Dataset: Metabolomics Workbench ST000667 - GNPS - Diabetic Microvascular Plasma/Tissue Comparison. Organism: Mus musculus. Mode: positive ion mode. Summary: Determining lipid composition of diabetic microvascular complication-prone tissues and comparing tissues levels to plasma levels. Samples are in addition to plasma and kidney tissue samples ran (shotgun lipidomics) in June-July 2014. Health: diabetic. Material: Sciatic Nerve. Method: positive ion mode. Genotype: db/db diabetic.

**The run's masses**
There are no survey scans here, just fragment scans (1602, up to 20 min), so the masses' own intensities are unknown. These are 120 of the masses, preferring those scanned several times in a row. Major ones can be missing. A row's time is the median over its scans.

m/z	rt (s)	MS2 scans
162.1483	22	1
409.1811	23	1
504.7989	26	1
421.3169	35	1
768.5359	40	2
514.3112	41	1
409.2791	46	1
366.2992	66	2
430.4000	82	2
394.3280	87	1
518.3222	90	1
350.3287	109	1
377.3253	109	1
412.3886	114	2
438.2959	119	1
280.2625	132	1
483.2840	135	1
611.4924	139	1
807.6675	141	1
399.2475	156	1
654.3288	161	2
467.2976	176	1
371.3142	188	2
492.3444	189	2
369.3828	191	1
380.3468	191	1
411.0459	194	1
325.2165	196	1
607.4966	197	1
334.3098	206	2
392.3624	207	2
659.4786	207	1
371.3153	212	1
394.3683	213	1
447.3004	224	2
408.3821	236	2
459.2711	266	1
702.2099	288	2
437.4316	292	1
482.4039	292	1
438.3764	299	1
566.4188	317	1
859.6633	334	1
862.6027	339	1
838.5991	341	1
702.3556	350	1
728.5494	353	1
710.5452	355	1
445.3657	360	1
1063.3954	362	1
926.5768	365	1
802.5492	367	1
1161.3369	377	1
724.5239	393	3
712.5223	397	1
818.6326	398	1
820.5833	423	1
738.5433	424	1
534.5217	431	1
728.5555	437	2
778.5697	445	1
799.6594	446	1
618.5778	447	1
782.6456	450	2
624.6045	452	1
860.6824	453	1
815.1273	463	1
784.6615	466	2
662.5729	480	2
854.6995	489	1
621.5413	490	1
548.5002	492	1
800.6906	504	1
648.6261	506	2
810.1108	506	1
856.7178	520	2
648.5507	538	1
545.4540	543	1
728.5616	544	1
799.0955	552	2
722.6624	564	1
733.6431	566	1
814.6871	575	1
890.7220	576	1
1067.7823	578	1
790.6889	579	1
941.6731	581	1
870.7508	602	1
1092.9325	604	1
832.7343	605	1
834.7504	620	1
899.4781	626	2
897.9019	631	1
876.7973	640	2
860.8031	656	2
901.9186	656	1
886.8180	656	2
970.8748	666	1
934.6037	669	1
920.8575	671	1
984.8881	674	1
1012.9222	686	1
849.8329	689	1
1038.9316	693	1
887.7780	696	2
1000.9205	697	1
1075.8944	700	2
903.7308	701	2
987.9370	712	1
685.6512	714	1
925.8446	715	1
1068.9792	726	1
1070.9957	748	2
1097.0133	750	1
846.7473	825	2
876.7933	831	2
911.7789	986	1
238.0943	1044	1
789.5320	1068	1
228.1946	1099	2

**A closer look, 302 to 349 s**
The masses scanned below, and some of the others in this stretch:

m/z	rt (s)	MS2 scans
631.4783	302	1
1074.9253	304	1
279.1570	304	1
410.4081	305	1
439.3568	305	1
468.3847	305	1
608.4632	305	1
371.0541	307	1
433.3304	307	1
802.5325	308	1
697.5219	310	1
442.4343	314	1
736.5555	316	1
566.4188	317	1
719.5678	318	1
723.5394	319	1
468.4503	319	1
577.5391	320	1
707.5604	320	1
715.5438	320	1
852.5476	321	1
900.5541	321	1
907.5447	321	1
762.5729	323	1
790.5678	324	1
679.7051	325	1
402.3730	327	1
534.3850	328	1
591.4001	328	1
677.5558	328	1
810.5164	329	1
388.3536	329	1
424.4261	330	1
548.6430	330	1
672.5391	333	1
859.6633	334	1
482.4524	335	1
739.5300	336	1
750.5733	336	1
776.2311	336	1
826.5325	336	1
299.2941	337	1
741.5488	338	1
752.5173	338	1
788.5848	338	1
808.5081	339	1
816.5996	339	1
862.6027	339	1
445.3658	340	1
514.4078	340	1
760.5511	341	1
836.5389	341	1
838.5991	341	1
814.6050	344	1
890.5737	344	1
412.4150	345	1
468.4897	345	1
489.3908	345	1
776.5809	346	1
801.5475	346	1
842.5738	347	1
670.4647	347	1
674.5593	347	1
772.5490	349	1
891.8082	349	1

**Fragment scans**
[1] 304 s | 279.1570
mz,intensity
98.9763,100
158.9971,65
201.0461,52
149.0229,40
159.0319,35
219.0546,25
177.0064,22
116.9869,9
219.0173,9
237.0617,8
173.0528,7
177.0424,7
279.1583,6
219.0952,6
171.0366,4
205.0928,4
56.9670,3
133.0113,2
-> Probably not a sample metabolite as such: calcium adduct ion, CaC10H27N2O4+.

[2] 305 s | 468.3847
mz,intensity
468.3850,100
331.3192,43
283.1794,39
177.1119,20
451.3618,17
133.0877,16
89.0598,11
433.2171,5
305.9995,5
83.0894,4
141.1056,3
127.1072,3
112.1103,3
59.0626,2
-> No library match. No confident formula. Mass differences fit NH3 to 451.3618. Small ions: 89.0598 C4H9O2+. Commonly read as 89.0598 (polyethylene glycol unit), though other structures fit.

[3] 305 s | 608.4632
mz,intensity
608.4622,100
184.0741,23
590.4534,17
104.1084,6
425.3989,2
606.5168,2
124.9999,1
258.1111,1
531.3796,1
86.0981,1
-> Lipid: LPC 24:0 (C32H66NO7P, [M+H]+).
Peaks:
m/z 608.4622 C32H67NO7P+ (precursor)
m/z 590.4534 C32H65NO6P+ (loss of H2O)
m/z 425.3989 C27H53O3+ (loss of C5H14NO4P)
m/z 184.0741 C5H15NO4P+
m/z 124.9999 C2H6O4P+

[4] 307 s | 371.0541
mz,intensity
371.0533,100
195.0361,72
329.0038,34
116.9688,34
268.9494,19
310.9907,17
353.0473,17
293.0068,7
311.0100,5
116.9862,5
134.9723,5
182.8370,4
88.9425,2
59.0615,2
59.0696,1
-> Likely metal adduct ion. A better scan would help confirm this.

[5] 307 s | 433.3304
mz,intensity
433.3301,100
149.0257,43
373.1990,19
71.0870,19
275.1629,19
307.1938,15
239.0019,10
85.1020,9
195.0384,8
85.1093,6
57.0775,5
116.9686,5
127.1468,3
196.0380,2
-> C27H45O4+; most likely C27H44O4 as [M+H]+. No structure assigned.

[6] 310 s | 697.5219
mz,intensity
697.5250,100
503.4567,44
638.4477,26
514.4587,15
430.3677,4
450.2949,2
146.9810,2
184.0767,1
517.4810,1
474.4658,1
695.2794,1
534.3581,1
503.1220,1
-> C37H75N2NaO6P+; most likely C37H75N2O6P as [M+Na]+. No structure assigned. Class: Sphingolipids.
Peaks:
m/z 697.5250 C37H75N2NaO6P+ (precursor)
m/z 514.4587 C32H61NNaO2+ (loss of C5H14NO4P)
m/z 450.2949 C20H46NNaO6P+
m/z 430.3677 C26H49NNaO2+

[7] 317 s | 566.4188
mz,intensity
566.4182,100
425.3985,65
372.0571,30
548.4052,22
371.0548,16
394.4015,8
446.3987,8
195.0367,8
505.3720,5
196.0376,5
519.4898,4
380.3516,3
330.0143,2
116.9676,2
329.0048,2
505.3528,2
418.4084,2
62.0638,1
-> Level 3: LPE 24:0 | C29H60NO7P | [M+H]+.
Peaks:
m/z 566.4182 C29H61NO7P+ (precursor)
m/z 548.4052 C29H59NO6P+ (loss of H2O)
m/z 425.3985 C27H53O3+ (loss of C2H8NO4P)
m/z 196.0376 C5H11NO5P+

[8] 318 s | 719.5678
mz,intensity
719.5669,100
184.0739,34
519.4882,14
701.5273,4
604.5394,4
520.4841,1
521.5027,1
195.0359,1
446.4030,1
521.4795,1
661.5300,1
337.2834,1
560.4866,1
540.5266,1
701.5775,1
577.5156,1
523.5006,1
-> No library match. Formula candidates: C39H80N2O7P+, score 0.34.

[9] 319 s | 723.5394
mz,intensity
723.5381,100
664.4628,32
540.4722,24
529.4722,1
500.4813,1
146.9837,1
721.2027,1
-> The ion is C39H77N2NaO6P+.

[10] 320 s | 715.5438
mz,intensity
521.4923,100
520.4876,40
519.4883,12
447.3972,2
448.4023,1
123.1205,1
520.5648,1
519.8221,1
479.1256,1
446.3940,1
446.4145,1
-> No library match. Formula candidates: C39H75N2O9+, score 0.16.

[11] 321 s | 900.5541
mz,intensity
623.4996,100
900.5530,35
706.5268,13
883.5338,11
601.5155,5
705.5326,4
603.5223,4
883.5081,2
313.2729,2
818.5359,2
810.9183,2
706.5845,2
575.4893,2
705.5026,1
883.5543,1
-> [M+NH4]+ of PI 38:6, C47H79O13P (rule-based lipid annotation).
Peaks:
m/z 900.5530 C47H83NO13P+ (precursor)
m/z 883.5338 C47H80O13P+ (loss of NH3)
m/z 706.5268 C41H72NO8+ (loss of C6H11O5P)

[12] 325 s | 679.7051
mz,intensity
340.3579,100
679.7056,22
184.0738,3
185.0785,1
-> Tentative composition C44H91N2O2+.
Peaks:
m/z 679.7056 C44H91N2O2+ (precursor)
m/z 340.3579 C22H46NO+

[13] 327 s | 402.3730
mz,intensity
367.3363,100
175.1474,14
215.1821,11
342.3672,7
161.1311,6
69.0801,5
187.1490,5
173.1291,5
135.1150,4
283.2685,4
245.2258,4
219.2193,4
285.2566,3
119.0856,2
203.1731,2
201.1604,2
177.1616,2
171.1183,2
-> Tentative composition C27H48NO+.
Peaks:
m/z 367.3363 C27H43+ (loss of H2O + NH3)
m/z 187.1490 C14H19+
m/z 175.1474 C13H19+

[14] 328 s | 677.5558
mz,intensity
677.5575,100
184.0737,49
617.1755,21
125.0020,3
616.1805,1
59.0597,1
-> Lipid: SM 32:0;O2 (C37H77N2O6P, [M+H]+).
Peaks:
m/z 677.5575 C37H78N2O6P+ (precursor)
m/z 184.0737 C5H15NO4P+

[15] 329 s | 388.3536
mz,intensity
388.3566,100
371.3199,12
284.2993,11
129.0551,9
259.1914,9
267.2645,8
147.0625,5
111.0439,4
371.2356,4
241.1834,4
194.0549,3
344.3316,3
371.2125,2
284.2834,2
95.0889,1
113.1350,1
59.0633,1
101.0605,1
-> The ion is C24H47NNaO+. This ion alone may not settle the call.

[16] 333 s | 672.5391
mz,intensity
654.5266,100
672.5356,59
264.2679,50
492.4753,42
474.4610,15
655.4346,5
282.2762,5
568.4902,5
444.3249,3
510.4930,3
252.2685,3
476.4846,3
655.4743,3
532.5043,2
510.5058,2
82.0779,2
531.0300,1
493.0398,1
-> Level 3: HexCer 18:1;O2/14:0 | C38H73NO8 | [M+H]+.
Peaks:
m/z 672.5356 C38H74NO8+ (precursor)
m/z 654.5266 C38H72NO7+ (loss of H2O)
m/z 492.4753 C32H62NO2+ (loss of C6H12O6)
m/z 264.2679 C18H34N+

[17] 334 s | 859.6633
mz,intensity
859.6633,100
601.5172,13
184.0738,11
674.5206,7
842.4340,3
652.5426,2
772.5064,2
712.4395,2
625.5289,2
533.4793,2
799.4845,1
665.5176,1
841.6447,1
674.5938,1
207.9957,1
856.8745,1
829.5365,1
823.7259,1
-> Tentative composition C51H92N2O6P+. A better scan would help confirm this.

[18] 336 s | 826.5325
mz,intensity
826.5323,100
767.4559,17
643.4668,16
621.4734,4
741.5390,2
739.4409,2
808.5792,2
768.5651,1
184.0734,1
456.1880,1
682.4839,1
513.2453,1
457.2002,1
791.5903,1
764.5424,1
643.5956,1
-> The ion is C46H78NNaO8P+.

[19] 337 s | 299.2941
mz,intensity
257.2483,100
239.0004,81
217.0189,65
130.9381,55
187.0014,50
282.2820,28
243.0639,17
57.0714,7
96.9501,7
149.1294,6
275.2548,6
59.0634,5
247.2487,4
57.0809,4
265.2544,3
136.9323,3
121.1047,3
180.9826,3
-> Tentatively Isopropyl palmitate, CCCCCCCCCCCCCCCC(=O)OC(C)C or a related isomer (C19H38O2, [M+H]+). Much of the strong signal is not assigned to this ion.

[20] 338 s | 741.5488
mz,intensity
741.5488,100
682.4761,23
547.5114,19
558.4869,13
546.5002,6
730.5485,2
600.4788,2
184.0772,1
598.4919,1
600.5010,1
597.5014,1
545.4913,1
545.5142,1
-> C39H79N2NaO7P+; most likely C39H79N2O7P as [M+Na]+. No structure assigned. Class: Sphingolipids.
Peaks:
m/z 741.5488 C39H79N2NaO7P+ (precursor)
m/z 682.4761 C36H70NNaO7P+ (loss of C3H9N)
m/z 598.4919 C33H70NNaO4P+ (loss of C6H9NO3)

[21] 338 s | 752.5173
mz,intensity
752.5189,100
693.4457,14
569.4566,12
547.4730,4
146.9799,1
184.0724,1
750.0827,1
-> C40H76NNaO8P+; most likely C40H76NO8P as [M+Na]+. No structure assigned. Class: Glycerophospholipids.
Peaks:
m/z 752.5189 C40H76NNaO8P+ (precursor)
m/z 693.4457 C37H67NaO8P+ (loss of C3H9N)

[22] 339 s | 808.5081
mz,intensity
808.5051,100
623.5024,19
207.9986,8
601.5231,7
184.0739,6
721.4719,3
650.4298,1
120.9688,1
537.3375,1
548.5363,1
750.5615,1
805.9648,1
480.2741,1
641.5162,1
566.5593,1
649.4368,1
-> [M+H]+ of PS 38:6, C44H74NO10P (rule-based lipid annotation).
Peaks:
m/z 808.5051 C44H75NO10P+ (precursor)
m/z 537.3375 C30H50O6P+
m/z 120.9688 C2H2O4P+

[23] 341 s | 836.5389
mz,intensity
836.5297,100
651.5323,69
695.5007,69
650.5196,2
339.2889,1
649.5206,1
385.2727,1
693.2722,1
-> phosphatidylserine; PS 40:6; C46H78NO10P; [M+H]+.
Peaks:
m/z 695.5007 C40H72O7P+ (loss of C6H7NO3)

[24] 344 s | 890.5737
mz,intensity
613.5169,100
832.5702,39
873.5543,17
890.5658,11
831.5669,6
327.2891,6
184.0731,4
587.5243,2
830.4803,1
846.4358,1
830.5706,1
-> The ion is C46H85NO13P+. Class: Glycerophospholipids.
Peaks:
m/z 890.5658 C46H85NO13P+ (precursor)
m/z 873.5543 C46H82O13P+ (loss of NH3)
m/z 832.5702 C44H83NO11P+ (loss of C2H2O2)
m/z 613.5169 C40H69O4+
m/z 327.2891 C20H39O3+

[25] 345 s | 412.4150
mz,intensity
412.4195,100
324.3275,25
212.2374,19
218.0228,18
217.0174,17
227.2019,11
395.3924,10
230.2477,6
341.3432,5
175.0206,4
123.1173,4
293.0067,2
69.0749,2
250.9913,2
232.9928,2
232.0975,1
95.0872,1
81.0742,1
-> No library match. No confident formula. Mass differences fit NH3 to 395.3924. Small ions: 123.1173 C9H15+.

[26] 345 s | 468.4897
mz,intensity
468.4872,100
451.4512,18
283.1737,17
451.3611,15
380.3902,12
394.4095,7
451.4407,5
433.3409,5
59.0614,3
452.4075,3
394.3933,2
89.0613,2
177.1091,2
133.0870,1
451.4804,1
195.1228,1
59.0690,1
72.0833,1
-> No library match. No confident formula. Small ions: 133.0870 C6H13O3+, 59.0614 C2H7N2+.

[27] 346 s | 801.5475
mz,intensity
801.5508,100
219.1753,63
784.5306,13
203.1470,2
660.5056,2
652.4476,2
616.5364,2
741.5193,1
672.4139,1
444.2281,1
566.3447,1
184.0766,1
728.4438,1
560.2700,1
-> Tentatively Irganox 3114, CC(C)(C)c1cc(Cn2c(=O)n(Cc3cc(C(C)(C)C)c(O)c(C(C)(C)C)c3)c(=O)n(Cc3cc(C(C)(C)C)c(O)c(C(C)(C)C)c3)c2=O)cc(C(C)(C)C)c1O (C48H69N3O6, [M+NH4]+). Class: Benzene and substituted derivatives.
Peaks:
m/z 801.5508 C48H73N4O6+ (precursor)
m/z 784.5306 C48H70N3O6+ (loss of NH3)
m/z 219.1753 C15H23O+
Structure candidates for C48H69N3O6 [M+NH4]+, most likely first:
Irganox 3114, CC(C)(C)c1cc(Cn2c(=O)n(Cc3cc(C(C)(C)C)c(O)c(C(C)(C)C)c3)c(=O)n(Cc3cc(C(C)(C)C)c(O)c(C(C)(C)C)c3)c2=O)cc(C(C)(C)C)c1O (0.64)
other (0.36)

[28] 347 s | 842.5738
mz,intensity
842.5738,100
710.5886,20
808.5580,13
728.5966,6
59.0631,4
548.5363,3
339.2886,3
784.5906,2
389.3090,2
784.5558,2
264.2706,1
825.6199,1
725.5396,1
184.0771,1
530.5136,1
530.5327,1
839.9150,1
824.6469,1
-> Tentative composition C50H76N5O6+. This ion alone may not settle the call.
Peaks:
m/z 842.5738 C50H76N5O6+ (precursor)
m/z 784.5906 C49H76N4O4+•
m/z 728.5966 C47H76N4O2+•
m/z 725.5396 C46H69N4O3+ (loss of C4H7NO3)
m/z 389.3090 C28H39N+•
m/z 339.2886 C21H39O3+
m/z 264.2706 C18H34N+

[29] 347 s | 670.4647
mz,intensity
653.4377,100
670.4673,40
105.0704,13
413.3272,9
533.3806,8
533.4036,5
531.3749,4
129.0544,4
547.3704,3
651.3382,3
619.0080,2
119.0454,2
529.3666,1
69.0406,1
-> Tentatively CCCCCCCCCCCCCCCCCC(=O)OCC(O)C1OC(c2ccc(C)cc2)OC2COC(c3ccc(C)cc3)OC21 or a related isomer (C40H60O7, [M+NH4]+).
Peaks:
m/z 670.4673 C40H64NO7+ (precursor)
m/z 653.4377 C40H61O7+ (loss of NH3)
m/z 533.3806 C32H53O6+ (loss of C8H11NO)
m/z 413.3272 C24H45O5+
m/z 105.0704 C8H9+

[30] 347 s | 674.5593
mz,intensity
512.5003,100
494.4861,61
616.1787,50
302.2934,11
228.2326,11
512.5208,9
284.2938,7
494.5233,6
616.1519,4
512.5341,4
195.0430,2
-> The ion is C38H76NO8+.

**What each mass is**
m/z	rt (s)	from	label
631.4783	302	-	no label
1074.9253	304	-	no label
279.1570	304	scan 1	probably a calcium adduct ion
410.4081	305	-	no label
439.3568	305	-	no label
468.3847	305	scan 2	no label
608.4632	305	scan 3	LPC 24:0, C32H66NO7P [M+H]+
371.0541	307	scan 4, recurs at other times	probably a metal adduct ion (perhaps background, or a peak's tail)
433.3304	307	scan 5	probably C27H44O4 [M+H]+
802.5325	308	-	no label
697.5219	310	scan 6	probably C37H75N2O6P [M+Na]+
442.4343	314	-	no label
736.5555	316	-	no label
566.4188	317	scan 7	LPE 24:0, C29H60NO7P [M+H]+
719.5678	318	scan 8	no label
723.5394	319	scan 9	probably C39H77N2NaO6P+
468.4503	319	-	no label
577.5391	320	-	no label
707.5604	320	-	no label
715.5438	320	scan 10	no label
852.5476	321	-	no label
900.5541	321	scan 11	PI 38:6, C47H79O13P [M+NH4]+
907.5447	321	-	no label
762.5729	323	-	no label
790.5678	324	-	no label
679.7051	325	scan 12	tentatively C44H91N2O2+
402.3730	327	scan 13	tentatively C27H48NO+
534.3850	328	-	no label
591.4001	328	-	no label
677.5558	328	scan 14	SM 32:0;O2, C37H77N2O6P [M+H]+
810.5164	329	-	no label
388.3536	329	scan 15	probably C24H47NNaO+
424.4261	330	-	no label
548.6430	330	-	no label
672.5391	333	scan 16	HexCer 18:1;O2/14:0, C38H73NO8 [M+H]+
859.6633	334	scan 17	tentatively C51H92N2O6P+
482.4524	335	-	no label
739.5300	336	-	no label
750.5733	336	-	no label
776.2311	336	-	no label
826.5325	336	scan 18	probably C46H78NNaO8P+
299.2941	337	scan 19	tentatively Isopropyl palmitate or an isomer, C19H38O2 [M+H]+ (the spectrum may be mixed), usually a lab contaminant
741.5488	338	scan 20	probably C39H79N2O7P [M+Na]+
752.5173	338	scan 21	probably C40H76NO8P [M+Na]+
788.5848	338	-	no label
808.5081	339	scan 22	PS 38:6, C44H74NO10P [M+H]+
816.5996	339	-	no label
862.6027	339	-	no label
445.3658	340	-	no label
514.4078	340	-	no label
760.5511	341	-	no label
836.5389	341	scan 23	PS 40:6, C46H78NO10P [M+H]+
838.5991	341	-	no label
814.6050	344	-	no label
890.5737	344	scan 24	C46H85NO13P+
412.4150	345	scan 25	no label
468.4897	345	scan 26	no label
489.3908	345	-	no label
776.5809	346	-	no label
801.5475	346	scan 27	tentatively Irganox 3114, C48H69N3O6 [M+NH4]+, usually a lab contaminant
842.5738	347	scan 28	tentatively C50H76N5O6+
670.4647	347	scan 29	tentatively CCCCCCCCCCCCCCCCCC(=O)OCC(O)C1OC(c2ccc(C)cc2)OC2COC(c3ccc(C)cc3)OC21 or an isomer, C40H60O7 [M+NH4]+, usually a lab contaminant
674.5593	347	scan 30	probably C38H76NO8+
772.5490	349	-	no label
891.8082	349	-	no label